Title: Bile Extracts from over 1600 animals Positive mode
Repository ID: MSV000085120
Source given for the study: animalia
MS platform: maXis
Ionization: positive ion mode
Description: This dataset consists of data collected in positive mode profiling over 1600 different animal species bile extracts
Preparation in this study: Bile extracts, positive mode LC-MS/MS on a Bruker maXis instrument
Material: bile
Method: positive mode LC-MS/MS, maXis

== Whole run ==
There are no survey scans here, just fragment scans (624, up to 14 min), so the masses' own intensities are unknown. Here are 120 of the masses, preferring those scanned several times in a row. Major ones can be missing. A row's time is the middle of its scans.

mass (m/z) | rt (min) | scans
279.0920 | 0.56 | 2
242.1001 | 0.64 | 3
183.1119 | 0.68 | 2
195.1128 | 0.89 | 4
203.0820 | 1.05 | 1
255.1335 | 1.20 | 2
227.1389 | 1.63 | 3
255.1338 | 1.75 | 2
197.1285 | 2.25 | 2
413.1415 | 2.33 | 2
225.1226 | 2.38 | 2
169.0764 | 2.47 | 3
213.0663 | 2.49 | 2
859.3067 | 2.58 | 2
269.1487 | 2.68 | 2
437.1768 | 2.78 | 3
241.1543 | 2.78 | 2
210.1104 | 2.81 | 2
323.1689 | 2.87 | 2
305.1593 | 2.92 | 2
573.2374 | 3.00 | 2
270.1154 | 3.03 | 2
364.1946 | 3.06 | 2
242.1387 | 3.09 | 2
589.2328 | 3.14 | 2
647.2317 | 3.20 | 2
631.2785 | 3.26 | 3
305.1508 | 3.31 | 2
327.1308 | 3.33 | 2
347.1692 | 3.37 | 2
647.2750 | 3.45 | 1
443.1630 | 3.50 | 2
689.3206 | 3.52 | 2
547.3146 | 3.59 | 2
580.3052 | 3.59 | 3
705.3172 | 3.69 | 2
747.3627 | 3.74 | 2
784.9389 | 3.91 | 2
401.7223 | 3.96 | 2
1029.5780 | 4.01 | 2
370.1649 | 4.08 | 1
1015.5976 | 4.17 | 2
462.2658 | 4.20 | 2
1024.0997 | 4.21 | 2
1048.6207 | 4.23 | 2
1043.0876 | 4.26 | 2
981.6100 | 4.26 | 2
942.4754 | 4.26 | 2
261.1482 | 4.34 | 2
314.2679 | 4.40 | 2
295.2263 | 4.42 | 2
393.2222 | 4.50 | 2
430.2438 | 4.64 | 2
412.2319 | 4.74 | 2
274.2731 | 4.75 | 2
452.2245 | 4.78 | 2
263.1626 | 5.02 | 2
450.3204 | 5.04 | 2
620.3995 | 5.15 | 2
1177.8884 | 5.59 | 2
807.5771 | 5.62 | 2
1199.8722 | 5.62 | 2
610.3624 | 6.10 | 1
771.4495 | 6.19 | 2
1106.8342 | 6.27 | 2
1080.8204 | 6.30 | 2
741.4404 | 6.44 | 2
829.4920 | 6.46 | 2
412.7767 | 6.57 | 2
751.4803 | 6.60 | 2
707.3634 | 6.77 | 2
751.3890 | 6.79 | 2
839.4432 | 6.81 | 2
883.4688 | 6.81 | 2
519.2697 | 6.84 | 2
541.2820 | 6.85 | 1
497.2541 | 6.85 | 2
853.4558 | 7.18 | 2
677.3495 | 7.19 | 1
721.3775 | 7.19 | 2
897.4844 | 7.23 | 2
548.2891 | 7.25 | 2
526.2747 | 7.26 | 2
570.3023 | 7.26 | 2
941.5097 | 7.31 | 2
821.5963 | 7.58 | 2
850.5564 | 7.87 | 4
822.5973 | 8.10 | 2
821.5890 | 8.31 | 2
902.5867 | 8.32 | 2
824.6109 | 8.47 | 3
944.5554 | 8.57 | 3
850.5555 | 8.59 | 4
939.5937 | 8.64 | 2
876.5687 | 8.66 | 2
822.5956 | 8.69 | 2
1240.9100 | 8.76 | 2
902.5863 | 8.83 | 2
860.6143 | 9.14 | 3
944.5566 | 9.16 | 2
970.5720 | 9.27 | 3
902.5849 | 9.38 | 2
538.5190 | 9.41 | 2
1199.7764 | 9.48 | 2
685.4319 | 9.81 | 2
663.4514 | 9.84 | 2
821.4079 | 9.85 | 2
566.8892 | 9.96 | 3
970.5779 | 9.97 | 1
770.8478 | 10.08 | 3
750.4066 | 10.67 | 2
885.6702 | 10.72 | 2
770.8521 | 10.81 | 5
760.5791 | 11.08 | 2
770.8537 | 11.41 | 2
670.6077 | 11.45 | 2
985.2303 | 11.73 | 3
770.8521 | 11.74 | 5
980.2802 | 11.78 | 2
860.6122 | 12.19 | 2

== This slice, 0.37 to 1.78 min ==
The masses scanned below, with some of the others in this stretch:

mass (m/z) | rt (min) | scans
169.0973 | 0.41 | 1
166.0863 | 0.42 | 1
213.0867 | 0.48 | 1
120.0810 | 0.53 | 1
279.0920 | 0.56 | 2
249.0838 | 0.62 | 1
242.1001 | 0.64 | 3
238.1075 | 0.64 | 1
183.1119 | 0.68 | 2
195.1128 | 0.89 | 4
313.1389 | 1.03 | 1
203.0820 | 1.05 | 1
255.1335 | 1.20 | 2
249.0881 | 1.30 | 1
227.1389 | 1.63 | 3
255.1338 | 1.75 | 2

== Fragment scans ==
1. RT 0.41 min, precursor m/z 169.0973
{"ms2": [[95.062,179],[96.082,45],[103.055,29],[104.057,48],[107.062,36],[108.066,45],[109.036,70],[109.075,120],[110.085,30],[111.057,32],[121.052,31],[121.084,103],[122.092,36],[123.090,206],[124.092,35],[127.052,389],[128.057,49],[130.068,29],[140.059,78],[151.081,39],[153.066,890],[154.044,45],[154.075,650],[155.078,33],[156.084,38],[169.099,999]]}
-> Likely formula C8H12N2O2 ([M+H]+, ion C8H13N2O2+).
Ranked candidates for C8H12N2O2 [M+H]+:
  2-(4-propan-2-ylimidazol-1-yl)acetic acid, CC(C)c1cn(CC(=O)O)cn1, p=10%
  3-methyl-2-propan-2-ylimidazole-4-carboxylic acid, CC(C)c1ncc(C(=O)O)n1C, p=5%
  2-(2-propan-2-ylimidazol-1-yl)acetic acid, CC(C)c1nccn1CC(=O)O, p=4%
  not listed, p=81%
Peaks:
  m/z 169.099 precursor
  m/z 153.066 C7H9N2O2+ loss of CH4
  m/z 127.052 C5H7N2O2+ loss of C3H6
  m/z 109.075 C6H9N2+ loss of C2H4O2

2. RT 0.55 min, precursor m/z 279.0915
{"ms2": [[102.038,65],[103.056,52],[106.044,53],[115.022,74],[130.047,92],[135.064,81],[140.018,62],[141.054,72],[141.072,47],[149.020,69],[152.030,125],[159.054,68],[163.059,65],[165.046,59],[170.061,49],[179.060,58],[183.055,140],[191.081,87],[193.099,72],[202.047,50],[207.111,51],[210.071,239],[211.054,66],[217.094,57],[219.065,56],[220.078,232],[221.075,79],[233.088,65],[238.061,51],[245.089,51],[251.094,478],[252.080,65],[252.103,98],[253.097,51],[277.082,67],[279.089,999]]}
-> Precursor loses HCN to 252.080, CH2O2 to 233.088. Formula candidates: C12H15N4O2S+ 0.14. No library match.

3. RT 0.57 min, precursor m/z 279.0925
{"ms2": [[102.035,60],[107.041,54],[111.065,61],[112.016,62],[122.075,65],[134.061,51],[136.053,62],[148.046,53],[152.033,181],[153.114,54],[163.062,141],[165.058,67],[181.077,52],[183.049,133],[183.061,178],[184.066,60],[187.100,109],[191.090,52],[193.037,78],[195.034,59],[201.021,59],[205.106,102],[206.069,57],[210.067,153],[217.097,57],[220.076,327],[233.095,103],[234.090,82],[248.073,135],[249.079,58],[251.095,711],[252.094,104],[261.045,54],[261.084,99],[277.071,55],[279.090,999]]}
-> Precursor loses H2O to 261.084. Low-mass fragments fit 111.065 C4H7N4+. No formula scored well. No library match.

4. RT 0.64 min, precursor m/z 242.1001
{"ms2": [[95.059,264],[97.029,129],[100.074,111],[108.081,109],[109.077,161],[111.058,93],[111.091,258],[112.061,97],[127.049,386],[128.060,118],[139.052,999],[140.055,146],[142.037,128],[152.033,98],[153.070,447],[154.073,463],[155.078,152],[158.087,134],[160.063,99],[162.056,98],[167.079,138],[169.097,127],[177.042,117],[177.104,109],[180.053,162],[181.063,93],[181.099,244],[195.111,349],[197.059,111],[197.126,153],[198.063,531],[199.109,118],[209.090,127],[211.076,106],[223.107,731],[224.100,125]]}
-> Low-mass fragments fit 109.077 C6H9N2+. No formula scored well. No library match.

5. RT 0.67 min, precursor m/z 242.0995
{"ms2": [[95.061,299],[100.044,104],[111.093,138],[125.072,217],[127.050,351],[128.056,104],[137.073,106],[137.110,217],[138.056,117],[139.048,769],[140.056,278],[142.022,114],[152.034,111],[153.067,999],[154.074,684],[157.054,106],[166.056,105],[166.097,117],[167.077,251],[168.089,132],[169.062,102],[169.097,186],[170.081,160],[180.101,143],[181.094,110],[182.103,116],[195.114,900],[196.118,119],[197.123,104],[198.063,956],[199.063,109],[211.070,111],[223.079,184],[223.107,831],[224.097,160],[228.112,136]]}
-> No formula scored well. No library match.

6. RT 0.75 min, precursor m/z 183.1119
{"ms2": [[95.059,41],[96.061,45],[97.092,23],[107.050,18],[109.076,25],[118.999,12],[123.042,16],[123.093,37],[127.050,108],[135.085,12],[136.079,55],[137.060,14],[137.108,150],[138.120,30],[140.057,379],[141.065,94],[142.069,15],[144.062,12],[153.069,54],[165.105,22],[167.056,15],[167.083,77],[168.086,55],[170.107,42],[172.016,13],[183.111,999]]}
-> Likely formula C9H14N2O2 ([M+H]+, ion C9H15N2O2+).
Peaks:
  m/z 183.111 precursor
  m/z 141.065 C6H9N2O2+ loss of C3H6
  m/z 137.108 C8H13N2+ loss of CH2O2
  m/z 127.050 C5H7N2O2+ loss of C4H8
  m/z 123.093 C7H11N2+ loss of C2H4O2
  m/z 109.076 C6H9N2+ loss of C3H6O2
  m/z 107.050 C7H7O+ loss of C2H8N2O

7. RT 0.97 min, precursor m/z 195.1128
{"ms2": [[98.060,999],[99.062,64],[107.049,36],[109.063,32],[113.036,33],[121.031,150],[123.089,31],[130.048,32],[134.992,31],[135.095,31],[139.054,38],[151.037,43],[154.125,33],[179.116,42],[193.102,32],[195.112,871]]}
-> The ion is C10H15N2O2+. A better scan would help confirm this.
Peaks:
  m/z 195.112 precursor
  m/z 98.060 C5H8NO+ loss of C5H7NO

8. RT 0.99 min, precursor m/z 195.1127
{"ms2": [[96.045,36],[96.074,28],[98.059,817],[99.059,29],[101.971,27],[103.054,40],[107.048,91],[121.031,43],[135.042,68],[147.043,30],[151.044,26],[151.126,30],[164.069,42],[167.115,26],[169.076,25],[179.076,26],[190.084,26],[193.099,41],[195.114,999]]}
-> Best ion formula, uncertain: C10H15N2O2+. The call may need more than this one scan.
Peaks:
  m/z 195.114 precursor
  m/z 107.048 C7H7O+ loss of C3H8N2O
  m/z 103.054 C8H7+ loss of C2H8N2O2
  m/z 98.059 C5H8NO+ loss of C5H7NO
  m/z 96.045 C5H6NO+ loss of C5H9NO

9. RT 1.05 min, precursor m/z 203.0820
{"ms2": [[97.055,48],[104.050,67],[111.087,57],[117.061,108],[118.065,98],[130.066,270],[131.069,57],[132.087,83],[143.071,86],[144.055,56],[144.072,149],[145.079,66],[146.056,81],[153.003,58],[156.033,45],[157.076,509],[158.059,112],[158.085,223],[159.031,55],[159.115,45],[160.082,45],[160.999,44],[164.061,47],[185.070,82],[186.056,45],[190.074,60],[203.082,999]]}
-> Likely formula C11H10N2O2 ([M+H]+, ion C11H11N2O2+).
Peaks:
  m/z 203.082 precursor
  m/z 186.056 C11H8NO2+ loss of NH3
  m/z 185.070 C11H9N2O+ loss of H2O
  m/z 158.059 C10H8NO+ loss of CH3NO
  m/z 157.076 C10H9N2+ loss of CH2O2
  m/z 130.066 C9H8N+ loss of C2H3NO2
  m/z 118.065 C8H8N+ loss of C3H3NO2
  m/z 104.050 C7H6N+ loss of C4H5NO2

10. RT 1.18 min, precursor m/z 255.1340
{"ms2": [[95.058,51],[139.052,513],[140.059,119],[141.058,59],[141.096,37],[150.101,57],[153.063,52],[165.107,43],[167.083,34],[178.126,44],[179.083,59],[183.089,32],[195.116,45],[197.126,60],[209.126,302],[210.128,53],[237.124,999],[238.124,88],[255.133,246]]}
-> Likely formula C12H18N2O4 ([M+H]+, ion C12H19N2O4+). A better scan would help confirm this.
Peaks:
  m/z 255.133 precursor
  m/z 237.124 C12H17N2O3+ loss of H2O

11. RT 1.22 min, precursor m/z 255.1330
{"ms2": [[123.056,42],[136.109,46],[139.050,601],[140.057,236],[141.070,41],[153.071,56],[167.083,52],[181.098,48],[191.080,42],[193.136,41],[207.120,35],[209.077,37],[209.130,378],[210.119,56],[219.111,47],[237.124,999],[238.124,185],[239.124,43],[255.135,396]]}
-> Likely formula C12H18N2O4 ([M+H]+, ion C12H19N2O4+).
Peaks:
  m/z 255.135 precursor
  m/z 237.124 C12H17N2O3+ loss of H2O
  m/z 219.111 C12H15N2O2+ loss of 2 H2O
  m/z 209.130 C11H17N2O2+ loss of CH2O2
  m/z 191.080 C10H11N2O2+
  m/z 181.098 C9H13N2O2+ loss of C3H6O2
  m/z 167.083 C8H11N2O2+ loss of C4H8O2
  m/z 141.070 C11H9+
  m/z 139.050 C6H7N2O2+
  m/z 123.056 C6H7N2O+

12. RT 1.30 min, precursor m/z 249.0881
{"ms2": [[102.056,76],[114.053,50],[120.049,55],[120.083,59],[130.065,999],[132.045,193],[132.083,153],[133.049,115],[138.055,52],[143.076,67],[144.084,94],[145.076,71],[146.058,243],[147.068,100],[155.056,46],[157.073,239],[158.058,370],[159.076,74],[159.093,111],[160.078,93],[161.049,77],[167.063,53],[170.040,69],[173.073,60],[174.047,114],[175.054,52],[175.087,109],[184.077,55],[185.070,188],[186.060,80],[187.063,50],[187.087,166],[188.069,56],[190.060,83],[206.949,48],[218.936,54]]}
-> Precursor loses C2H2O3 to 175.087. Low-mass fragments fit 102.056 C4H8NO2+. Formula candidates: C12H13N2O4+ 0.11. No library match.

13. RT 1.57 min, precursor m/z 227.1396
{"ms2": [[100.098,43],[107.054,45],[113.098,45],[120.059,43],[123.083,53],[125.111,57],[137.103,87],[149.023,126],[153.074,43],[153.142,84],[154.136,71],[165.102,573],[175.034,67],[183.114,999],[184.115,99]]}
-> Best ion formula, uncertain: C11H19N2O3+. A better scan would help confirm this.
Peaks:
  m/z 183.114 C9H15N2O2+ loss of C2H4O
  m/z 165.102 C9H13N2O+ loss of C2H6O2

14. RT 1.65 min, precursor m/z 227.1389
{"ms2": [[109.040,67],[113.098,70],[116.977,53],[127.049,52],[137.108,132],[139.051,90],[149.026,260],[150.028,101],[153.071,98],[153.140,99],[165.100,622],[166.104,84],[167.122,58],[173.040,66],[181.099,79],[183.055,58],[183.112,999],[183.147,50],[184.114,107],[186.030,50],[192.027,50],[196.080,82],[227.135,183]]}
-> Low-mass fragments fit 153.140 C9H17N2+, 137.108 C8H13N2+. No formula scored well. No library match.

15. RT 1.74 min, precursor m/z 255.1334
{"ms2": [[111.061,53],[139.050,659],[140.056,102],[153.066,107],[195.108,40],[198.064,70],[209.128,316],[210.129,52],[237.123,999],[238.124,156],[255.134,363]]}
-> Likely formula C12H18N2O4 ([M+H]+, ion C12H19N2O4+).
Peaks:
  m/z 255.134 precursor
  m/z 237.123 C12H17N2O3+ loss of H2O
  m/z 209.128 C11H17N2O2+ loss of CH2O2
  m/z 153.066 C7H9N2O2+
  m/z 139.050 C6H7N2O2+

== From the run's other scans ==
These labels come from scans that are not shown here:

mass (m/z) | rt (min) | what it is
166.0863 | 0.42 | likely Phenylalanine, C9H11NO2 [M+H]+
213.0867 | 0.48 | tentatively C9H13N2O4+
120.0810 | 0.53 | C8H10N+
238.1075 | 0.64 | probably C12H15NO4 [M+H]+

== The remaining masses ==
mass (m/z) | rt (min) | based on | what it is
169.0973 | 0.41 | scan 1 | probably C8H12N2O2 [M+H]+
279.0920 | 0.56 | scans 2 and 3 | unlabelled
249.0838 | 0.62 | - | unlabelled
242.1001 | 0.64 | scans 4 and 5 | unlabelled
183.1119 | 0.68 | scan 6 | probably C9H14N2O2 [M+H]+
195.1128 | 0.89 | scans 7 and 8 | probably C10H15N2O2+
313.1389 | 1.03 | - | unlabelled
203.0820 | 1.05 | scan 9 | probably C11H10N2O2 [M+H]+
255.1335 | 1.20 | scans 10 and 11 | probably C12H18N2O4 [M+H]+
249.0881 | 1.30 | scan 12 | unlabelled
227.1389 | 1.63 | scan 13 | tentatively C11H19N2O3+
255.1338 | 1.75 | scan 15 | probably C12H18N2O4 [M+H]+